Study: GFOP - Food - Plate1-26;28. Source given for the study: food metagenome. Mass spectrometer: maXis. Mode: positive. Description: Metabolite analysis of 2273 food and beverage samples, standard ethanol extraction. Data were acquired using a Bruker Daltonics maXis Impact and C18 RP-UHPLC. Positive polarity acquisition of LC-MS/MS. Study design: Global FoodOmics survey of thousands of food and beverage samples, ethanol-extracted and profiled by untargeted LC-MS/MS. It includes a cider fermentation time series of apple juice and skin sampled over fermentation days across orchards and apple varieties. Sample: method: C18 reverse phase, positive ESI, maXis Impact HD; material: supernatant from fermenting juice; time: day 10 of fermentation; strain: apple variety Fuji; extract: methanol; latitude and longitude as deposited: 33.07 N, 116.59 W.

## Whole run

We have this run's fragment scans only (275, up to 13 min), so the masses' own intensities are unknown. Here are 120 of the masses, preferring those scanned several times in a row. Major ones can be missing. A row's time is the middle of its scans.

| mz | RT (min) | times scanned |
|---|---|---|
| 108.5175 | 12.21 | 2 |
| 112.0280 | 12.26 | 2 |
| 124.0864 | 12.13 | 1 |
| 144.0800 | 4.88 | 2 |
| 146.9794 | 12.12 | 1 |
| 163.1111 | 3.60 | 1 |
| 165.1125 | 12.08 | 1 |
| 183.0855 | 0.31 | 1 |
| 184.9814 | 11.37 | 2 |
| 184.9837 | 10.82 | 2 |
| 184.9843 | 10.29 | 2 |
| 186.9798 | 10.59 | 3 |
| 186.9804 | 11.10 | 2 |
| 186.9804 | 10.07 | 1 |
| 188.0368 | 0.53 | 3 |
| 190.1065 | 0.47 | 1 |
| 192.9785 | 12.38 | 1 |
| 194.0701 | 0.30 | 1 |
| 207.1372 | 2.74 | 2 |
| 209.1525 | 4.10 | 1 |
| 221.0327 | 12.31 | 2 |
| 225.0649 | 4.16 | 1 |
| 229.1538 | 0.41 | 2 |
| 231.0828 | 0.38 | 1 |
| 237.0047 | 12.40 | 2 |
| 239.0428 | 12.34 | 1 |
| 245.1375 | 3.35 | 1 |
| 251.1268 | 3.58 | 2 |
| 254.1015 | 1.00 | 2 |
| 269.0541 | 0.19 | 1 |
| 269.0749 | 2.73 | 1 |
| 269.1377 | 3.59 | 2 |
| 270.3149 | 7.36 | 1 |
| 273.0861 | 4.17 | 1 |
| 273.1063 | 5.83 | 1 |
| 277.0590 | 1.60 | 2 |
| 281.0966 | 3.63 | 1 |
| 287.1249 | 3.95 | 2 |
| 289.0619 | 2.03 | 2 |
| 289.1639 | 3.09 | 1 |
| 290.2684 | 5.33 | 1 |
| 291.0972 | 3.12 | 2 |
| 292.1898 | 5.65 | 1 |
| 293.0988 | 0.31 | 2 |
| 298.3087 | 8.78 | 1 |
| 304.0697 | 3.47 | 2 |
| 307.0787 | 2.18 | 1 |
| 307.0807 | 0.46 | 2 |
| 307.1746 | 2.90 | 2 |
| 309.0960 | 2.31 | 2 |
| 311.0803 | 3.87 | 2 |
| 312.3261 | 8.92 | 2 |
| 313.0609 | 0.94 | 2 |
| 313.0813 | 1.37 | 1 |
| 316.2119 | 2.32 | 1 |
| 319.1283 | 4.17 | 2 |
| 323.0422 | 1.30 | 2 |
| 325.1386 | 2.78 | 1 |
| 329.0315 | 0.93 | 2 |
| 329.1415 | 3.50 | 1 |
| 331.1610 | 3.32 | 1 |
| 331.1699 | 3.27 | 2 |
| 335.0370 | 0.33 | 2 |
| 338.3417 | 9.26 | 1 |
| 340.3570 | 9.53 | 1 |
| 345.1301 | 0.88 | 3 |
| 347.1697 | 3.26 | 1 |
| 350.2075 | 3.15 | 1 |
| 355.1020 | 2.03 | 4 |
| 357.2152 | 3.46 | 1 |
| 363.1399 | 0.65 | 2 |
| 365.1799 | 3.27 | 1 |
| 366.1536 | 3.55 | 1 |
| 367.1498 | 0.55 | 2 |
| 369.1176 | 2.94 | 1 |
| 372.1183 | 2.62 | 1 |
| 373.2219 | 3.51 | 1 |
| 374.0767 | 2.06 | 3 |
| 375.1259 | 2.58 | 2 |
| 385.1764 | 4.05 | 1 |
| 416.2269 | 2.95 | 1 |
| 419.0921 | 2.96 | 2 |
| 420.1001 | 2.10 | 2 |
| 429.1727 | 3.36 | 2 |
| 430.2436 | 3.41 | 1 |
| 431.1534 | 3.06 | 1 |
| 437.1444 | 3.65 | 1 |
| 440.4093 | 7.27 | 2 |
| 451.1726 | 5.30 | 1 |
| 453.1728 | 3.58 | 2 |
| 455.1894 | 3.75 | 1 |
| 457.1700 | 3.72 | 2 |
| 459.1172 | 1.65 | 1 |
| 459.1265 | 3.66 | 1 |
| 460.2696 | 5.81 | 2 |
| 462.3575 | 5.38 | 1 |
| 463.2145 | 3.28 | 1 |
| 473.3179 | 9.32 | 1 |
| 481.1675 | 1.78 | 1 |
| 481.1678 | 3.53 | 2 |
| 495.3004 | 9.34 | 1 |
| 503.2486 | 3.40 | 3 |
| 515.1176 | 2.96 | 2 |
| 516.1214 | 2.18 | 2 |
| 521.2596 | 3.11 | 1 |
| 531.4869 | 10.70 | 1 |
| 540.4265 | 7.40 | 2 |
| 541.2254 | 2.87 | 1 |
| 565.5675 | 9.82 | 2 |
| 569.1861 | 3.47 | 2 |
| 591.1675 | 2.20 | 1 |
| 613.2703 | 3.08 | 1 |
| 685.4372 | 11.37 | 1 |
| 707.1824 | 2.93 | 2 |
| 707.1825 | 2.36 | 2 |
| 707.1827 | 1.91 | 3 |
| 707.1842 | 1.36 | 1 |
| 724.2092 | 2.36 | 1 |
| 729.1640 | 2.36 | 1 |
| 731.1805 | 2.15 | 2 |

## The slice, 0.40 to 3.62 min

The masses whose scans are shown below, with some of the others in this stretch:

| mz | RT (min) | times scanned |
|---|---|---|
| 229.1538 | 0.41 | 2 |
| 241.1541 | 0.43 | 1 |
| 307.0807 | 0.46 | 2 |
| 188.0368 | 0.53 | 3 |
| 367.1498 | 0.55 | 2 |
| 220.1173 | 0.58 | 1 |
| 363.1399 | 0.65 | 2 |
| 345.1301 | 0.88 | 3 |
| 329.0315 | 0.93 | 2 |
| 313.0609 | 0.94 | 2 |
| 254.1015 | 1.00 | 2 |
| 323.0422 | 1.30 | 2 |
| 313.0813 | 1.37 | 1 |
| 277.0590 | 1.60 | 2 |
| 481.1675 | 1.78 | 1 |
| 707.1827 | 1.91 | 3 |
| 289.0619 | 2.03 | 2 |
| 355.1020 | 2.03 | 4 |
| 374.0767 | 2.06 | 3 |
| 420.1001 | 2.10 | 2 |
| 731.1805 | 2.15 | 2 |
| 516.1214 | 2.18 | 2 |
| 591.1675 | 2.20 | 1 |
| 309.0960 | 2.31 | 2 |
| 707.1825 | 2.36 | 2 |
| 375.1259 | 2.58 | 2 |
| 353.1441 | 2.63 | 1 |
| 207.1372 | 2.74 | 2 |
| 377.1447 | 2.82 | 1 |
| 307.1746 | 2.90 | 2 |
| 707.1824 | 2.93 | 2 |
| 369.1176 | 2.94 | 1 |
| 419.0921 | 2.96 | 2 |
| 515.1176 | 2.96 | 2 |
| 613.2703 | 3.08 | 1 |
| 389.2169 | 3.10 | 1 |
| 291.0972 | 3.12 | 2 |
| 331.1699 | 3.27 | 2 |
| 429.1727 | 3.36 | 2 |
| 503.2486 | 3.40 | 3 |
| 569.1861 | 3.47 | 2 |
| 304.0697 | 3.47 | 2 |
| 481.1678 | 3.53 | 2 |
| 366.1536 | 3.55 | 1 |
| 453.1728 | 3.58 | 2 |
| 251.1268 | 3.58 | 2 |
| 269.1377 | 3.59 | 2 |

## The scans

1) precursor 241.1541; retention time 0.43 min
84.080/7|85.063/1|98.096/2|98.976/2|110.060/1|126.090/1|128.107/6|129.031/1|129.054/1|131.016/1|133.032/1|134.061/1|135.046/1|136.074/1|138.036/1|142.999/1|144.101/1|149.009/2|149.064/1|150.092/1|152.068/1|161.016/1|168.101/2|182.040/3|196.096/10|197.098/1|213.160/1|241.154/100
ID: The ion is C12H21N2O3+.
Peak formulas, by exact mass:
- 241.154 C12H21N2O3+ (precursor)
- 213.160 C11H21N2O2+
- 196.096 C10H14NO3+
- 168.101 C9H14NO2+
- 150.092 C9H12NO+
- 144.101 C7H14NO2+
- 136.074 C8H10NO+
- 129.054 C6H9O3+
- 128.107 C7H14NO+
- 126.090 C7H12NO+
- 110.060 C6H8NO+
- 98.096 C6H12N+
- 84.080 C5H10N+

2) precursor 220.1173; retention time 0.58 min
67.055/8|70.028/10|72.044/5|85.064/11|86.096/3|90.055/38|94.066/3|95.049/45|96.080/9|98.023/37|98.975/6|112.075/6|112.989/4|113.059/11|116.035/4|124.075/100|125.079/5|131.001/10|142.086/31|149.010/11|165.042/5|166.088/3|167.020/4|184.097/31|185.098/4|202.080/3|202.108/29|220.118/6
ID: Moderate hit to pantothenic acid, CC(C)(CO)C(O)C(=O)NCCC(=O)O; C9H17NO5 as [M+H]+. The formula is firmer than the structure. Belongs to Organic oxygen compounds > Organooxygen compounds.
Peak formulas, by exact mass:
- 220.118 C9H18NO5+ (precursor)
- 202.108 C9H16NO4+
- 184.097 C9H14NO3+
- 142.086 C7H12NO2+
- 124.075 C7H10NO+
- 98.023 C4H4NO2+
- 95.049 C6H7O+
- 90.055 C3H8NO2+
- 85.064 C5H9O+
- 72.044 C3H6NO+

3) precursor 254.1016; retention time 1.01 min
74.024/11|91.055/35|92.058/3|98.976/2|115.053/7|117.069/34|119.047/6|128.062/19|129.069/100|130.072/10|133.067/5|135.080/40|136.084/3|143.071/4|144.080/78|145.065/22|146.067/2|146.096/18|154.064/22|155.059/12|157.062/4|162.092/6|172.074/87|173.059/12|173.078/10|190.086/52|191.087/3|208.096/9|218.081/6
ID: Likely formula C12H15NO5 ([M+H]+, ion C12H16NO5+).
Peak formulas, by exact mass:
- 218.081 C12H12NO3+
- 208.096 C11H14NO3+
- 190.086 C11H12NO2+
- 173.059 C11H9O2+
- 172.074 C11H10NO+
- 162.092 C10H12NO+
- 154.064 C11H8N+
- 146.096 C10H12N+
- 145.065 C10H9O+
- 144.080 C10H10N+
- 135.080 C9H11O+
- 129.069 C10H9+
- 128.062 C10H8+•
- 117.069 C9H9+
- 115.053 C9H7+
- 91.055 C7H7+
- 74.024 C2H4NO2+

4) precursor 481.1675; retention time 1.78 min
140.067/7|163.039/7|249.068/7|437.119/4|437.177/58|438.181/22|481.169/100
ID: Likely formula C21H30O11 ([M+Na]+, ion C21H30NaO11+).
Peak formulas, by exact mass:
- 481.169 C21H30NaO11+ (precursor)
- 437.177 C20H30NaO9+
- 163.039 C9H7O3+

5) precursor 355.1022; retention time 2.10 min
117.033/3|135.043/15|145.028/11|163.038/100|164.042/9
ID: [M+H]+, C16H18O9, O=C(C=Cc1ccc(O)c(O)c1)OC1CC(O)(C(=O)O)CC(O)C1O, Chlorogenic Acid [level 2] Alternative with the same formula: Cryptochlorogenic acid (O=C(C=Cc1ccc(O)c(O)c1)OC1C(O)CC(O)(C(=O)O)CC1O). Belongs to Organic oxygen compounds / Organooxygen compounds.
Peak formulas, by exact mass:
- 163.038 C9H7O3+
- 145.028 C9H5O2+
- 135.043 C8H7O2+
- 117.033 C8H5O+

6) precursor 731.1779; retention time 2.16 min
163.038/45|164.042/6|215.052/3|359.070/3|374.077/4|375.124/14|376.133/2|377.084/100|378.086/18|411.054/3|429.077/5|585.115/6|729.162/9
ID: The ion is C32H36NaO18+. Likely class: Organooxygen compounds.
Peak formulas, by exact mass:
- 585.115 C26H26NaO14+
- 429.077 C19H18NaO10+
- 163.038 C9H7O3+

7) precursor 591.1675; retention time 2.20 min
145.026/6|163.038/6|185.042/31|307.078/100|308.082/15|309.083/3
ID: The ion is C26H32NaO14+.
Peak formulas, by exact mass:
- 185.042 C6H10NaO5+
- 163.038 C9H7O3+
- 145.026 C7H6NaO2+

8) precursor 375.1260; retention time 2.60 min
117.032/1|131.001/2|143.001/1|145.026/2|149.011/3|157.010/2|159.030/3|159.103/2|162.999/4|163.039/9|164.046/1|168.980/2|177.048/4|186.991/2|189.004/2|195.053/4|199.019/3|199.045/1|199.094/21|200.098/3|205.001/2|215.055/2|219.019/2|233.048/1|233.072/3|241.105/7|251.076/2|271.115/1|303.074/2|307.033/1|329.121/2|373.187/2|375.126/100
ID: Likely formula C14H24O10 ([M+Na]+, ion C14H24NaO10+).
Peak formulas, by exact mass:
- 375.126 C14H24NaO10+ (precursor)
- 329.121 C13H22NaO8+
- 251.076 C9H15O8+
- 215.055 C9H11O6+
- 199.094 C8H16NaO4+
- 199.045 C5H11O8+
- 189.004 C6H5O7+
- 163.039 C9H7O3+
- 157.010 C4H6NaO5+
- 117.032 C8H5O+

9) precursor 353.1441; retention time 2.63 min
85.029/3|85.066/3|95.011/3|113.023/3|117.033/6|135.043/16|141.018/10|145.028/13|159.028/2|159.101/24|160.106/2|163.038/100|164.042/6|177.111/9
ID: Elutes with scan 8, and the two masses fit one molecule, C14H24O10, as [M+Na]+ there and [M+H]+ here. So this ion is probably C14H25O10+.
Peak formulas, by exact mass:
- 177.111 C8H17O4+
- 163.038 C9H7O3+
- 159.101 C8H15O3+
- 145.028 C9H5O2+
- 141.018 C6H5O4+
- 135.043 C8H7O2+
- 117.033 C8H5O+

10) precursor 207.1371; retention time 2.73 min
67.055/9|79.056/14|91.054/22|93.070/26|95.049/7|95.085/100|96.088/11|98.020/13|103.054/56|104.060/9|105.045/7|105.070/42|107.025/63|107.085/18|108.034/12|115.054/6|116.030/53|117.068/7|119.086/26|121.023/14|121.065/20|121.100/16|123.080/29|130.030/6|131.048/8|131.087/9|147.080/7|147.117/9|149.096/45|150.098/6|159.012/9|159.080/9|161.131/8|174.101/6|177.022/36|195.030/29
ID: The ion is C13H19O2+.
Candidates for C13H18O2 [M+H]+, with the chance of each:
- CC1=CCC2(O1)C(C)=CC(=O)CC2(C)C 11%
- 4-Oxo-b-ionone, CC(=O)C=CC1=C(C)C(=O)CCC1(C)C 4%
- other 85%
Peak formulas, by exact mass:
- 161.131 C12H17+
- 159.080 C11H11O+
- 149.096 C10H13O+
- 147.117 C11H15+
- 147.080 C10H11O+
- 123.080 C8H11O+
- 121.100 C9H13+
- 121.065 C8H9O+
- 119.086 C9H11+
- 107.085 C8H11+
- 105.070 C8H9+
- 103.054 C8H7+
- 95.085 C7H11+
- 95.049 C6H7O+
- 93.070 C7H9+
- 91.054 C7H7+
- 67.055 C5H7+

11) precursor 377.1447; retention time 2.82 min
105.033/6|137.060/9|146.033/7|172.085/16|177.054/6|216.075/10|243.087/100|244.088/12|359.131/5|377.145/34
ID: [M+H]+ of C17H20N4O6: Riboflavin, Cc1cc2nc3c(=O)[nH]c(=O)nc-3n(CC(O)C(O)C(O)CO)c2cc1C. Likely class: Pteridines and derivatives.
Candidates for C17H20N4O6 [M+H]+, with the chance of each:
- Riboflavin, Cc1cc2nc3c(=O)[nH]c(=O)nc-3n(CC(O)C(O)C(O)CO)c2cc1C 93%
- other 7%
Peak formulas, by exact mass:
- 377.145 C17H21N4O6+ (precursor)
- 359.131 C17H19N4O5+
- 216.075 C11H10N3O2+
- 177.054 C10H9O3+
- 137.060 C8H9O2+
- 105.033 C7H5O+

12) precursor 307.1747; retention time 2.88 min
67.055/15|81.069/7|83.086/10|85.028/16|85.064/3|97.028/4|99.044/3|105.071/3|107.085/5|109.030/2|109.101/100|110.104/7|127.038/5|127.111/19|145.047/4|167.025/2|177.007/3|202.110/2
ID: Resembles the [M+H]+ spectrum of 2-(hydroxymethyl)-6-[4-(hydroxymethyl)-1-propan-2-ylcyclohex-3-en-1-yl]oxyoxane-3,4,5-triol (CC(C)C1(OC2OC(CO)C(O)C(O)C2O)CC=C(CO)CC1, m/z 333.1908); the precursor differs by -C2H2. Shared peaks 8, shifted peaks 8. Ion C14H27O7+, neutral C14H26O7. The formula is firmer than the structure.
Peak formulas, by exact mass:
- 127.111 C8H15O+
- 127.038 C6H7O3+
- 109.101 C8H13+
- 107.085 C8H11+
- 99.044 C5H7O2+
- 97.028 C5H5O2+
- 85.028 C4H5O2+
- 83.086 C6H11+
- 81.069 C6H9+
- 67.055 C5H7+

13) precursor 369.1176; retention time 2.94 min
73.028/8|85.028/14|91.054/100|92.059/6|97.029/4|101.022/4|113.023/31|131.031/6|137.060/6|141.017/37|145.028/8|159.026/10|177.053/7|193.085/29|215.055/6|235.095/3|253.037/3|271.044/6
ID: The ion is C17H21O9+.
Peak formulas, by exact mass:
- 271.044 C11H11O8+
- 215.055 C9H11O6+
- 193.085 C11H13O3+
- 145.028 C9H5O2+
- 141.017 C6H5O4+
- 137.060 C8H9O2+
- 113.023 C5H5O3+
- 91.054 C7H7+
- 85.028 C4H5O2+
- 73.028 C3H5O2+

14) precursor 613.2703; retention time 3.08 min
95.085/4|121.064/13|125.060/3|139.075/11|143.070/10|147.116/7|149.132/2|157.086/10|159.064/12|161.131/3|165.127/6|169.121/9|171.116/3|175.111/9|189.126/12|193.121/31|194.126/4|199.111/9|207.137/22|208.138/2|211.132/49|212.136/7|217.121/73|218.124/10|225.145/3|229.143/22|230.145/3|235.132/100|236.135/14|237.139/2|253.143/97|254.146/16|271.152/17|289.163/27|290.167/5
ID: The ion is C26H45O16+. Likely class: Fatty Acyls.
Peak formulas, by exact mass:
- 289.163 C14H25O6+
- 271.152 C14H23O5+
- 253.143 C14H21O4+
- 235.132 C14H19O3+
- 229.143 C12H21O4+
- 217.121 C14H17O2+
- 211.132 C12H19O3+
- 207.137 C13H19O2+
- 199.111 C14H15O+
- 193.121 C12H17O2+
- 189.126 C13H17O+
- 175.111 C12H15O+
- 169.121 C10H17O2+
- 165.127 C11H17O+
- 159.064 C7H11O4+
- 157.086 C8H13O3+
- 147.116 C11H15+
- 143.070 C7H11O3+
- 139.075 C8H11O2+
- 121.064 C8H9O+

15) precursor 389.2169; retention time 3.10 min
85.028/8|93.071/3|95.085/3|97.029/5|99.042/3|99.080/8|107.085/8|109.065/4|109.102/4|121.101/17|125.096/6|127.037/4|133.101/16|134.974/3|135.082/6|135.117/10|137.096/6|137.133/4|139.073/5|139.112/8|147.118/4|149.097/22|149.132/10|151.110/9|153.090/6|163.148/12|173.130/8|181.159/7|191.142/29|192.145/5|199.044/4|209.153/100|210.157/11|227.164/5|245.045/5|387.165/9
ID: Likely formula C19H32O8 ([M+H]+, ion C19H33O8+).
Peak formulas, by exact mass:
- 227.164 C13H23O3+
- 209.153 C13H21O2+
- 191.142 C13H19O+
- 181.159 C12H21O+
- 163.148 C12H19+
- 153.090 C9H13O2+
- 151.110 C10H15O+
- 149.132 C11H17+
- 149.097 C10H13O+
- 139.112 C9H15O+
- 137.096 C9H13O+
- 135.117 C10H15+
- 133.101 C10H13+
- 125.096 C8H13O+
- 121.101 C9H13+
- 107.085 C8H11+
- 99.080 C6H11O+
- 97.029 C5H5O2+
- 85.028 C4H5O2+

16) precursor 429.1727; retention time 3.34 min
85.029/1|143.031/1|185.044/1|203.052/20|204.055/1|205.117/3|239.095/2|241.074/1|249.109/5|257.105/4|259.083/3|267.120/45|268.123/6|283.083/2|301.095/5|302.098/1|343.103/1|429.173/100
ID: Likely formula C18H30O10 ([M+Na]+, ion C18H30NaO10+).
Candidates for C18H30O10 [M+Na]+, with the chance of each:
- CC(CC=CCC(C)C(CC(=O)O)OC1OC(CO)C(O)C(O)C1O)C(=O)O 11%
- other 89%
Peak formulas, by exact mass:
- 429.173 C18H30NaO10+ (precursor)
- 267.120 C12H20NaO5+
- 249.109 C12H18NaO4+
- 203.052 C6H12NaO6+

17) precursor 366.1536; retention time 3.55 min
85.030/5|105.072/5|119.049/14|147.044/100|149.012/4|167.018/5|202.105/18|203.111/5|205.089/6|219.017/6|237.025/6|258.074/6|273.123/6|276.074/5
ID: The ion is C18H24NO7+. Likely class: Cinnamic acids and derivatives.
Peak formulas, by exact mass:
- 167.018 C4H7O7+
- 147.044 C9H7O2+
- 119.049 C8H7O+

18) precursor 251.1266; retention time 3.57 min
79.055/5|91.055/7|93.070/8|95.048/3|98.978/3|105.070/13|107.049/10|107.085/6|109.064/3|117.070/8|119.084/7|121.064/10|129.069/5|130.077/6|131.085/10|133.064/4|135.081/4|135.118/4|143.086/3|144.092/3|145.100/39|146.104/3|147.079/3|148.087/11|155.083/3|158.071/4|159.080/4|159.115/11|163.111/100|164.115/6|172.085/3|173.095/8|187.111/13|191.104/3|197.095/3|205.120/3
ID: Likely formula C14H18O4 ([M+H]+, ion C14H19O4+).
Peak formulas, by exact mass:
- 187.111 C13H15O+
- 173.095 C12H13O+
- 163.111 C11H15O+
- 159.115 C12H15+
- 159.080 C11H11O+
- 148.087 C10H12O+•
- 145.100 C11H13+
- 131.085 C10H11+
- 129.069 C10H9+
- 121.064 C8H9O+
- 119.084 C9H11+
- 117.070 C9H9+
- 107.085 C8H11+
- 107.049 C7H7O+
- 105.070 C8H9+
- 93.070 C7H9+
- 91.055 C7H7+
- 79.055 C6H7+

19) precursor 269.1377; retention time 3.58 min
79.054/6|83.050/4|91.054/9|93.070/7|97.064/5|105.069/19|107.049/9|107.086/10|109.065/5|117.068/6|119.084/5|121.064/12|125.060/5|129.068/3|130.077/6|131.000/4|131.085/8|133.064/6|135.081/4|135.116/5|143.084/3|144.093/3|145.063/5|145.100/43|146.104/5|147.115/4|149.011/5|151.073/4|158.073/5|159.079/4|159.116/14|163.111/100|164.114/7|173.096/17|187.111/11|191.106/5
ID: Likely formula C14H20O5 ([M+H]+, ion C14H21O5+).
Peak formulas, by exact mass:
- 191.106 C12H15O2+
- 187.111 C13H15O+
- 173.096 C12H13O+
- 163.111 C11H15O+
- 159.116 C12H15+
- 159.079 C11H11O+
- 145.100 C11H13+
- 135.116 C10H15+
- 135.081 C9H11O+
- 133.064 C9H9O+
- 131.085 C10H11+
- 125.060 C7H9O2+
- 121.064 C8H9O+
- 119.084 C9H11+
- 109.065 C7H9O+
- 107.086 C8H11+
- 107.049 C7H7O+
- 105.069 C8H9+
- 97.064 C6H9O+
- 93.070 C7H9+
- 91.054 C7H7+
- 83.050 C5H7O+
- 79.054 C6H7+

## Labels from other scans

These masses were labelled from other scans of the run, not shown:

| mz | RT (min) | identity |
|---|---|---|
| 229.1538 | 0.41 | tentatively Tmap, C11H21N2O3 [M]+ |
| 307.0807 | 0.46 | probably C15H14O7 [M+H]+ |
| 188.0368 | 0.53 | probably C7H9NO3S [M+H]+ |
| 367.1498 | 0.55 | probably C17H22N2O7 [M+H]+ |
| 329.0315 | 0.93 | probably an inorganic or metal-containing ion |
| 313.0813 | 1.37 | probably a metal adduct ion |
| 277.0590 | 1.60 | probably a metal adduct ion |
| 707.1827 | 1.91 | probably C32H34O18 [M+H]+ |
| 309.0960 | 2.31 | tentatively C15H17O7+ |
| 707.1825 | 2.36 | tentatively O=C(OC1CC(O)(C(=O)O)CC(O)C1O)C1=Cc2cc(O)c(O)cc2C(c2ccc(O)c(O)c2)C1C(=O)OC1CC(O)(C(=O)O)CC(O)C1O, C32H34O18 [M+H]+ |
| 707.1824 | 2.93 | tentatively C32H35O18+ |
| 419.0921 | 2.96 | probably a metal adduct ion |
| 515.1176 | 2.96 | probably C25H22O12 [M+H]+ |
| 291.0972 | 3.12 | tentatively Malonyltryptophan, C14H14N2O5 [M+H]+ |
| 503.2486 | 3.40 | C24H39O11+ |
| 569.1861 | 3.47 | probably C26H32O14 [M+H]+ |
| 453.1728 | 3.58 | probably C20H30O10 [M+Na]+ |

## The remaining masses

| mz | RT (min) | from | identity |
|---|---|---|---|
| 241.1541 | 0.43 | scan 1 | C12H21N2O3+ |
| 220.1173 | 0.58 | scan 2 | tentatively pantothenic acid or an isomer, C9H17NO5 [M+H]+ |
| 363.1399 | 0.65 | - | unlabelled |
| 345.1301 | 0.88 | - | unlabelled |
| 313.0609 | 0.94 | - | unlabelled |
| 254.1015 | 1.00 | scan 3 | probably C12H15NO5 [M+H]+ |
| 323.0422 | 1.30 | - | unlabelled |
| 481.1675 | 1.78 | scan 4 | probably C21H30O11 [M+Na]+ |
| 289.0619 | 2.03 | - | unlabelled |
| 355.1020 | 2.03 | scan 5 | putatively Chlorogenic Acid or an isomer, C16H18O9 [M+H]+ |
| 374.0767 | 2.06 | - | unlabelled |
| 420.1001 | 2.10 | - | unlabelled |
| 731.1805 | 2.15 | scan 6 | C32H36NaO18+ |
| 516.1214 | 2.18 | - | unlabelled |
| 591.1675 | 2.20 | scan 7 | C26H32NaO14+ |
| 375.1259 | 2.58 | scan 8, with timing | probably [M+Na]+ of the molecule that gives 353.1441 (C14H24O10) |
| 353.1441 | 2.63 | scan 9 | probably C14H24O10 [M+H]+ |
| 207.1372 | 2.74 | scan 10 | C13H19O2+ |
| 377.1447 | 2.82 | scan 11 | Riboflavin, C17H20N4O6 [M+H]+ |
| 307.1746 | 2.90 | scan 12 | probably C14H26O7 [M+H]+ |
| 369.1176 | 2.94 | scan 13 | C17H21O9+ |
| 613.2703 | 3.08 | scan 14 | C26H45O16+ |
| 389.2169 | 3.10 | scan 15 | probably C19H32O8 [M+H]+ |
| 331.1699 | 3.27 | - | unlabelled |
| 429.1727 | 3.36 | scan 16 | probably C18H30O10 [M+Na]+ |
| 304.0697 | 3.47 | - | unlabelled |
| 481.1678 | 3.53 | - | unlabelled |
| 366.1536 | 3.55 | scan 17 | C18H24NO7+ |
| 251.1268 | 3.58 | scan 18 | probably C14H18O4 [M+H]+ |
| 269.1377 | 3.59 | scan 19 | probably C14H20O5 [M+H]+ |

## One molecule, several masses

- At 2.63 min, 2 masses probably come from one molecule, C14H24O10: 353.1441 [M+H]+ and 375.1259 [M+Na]+.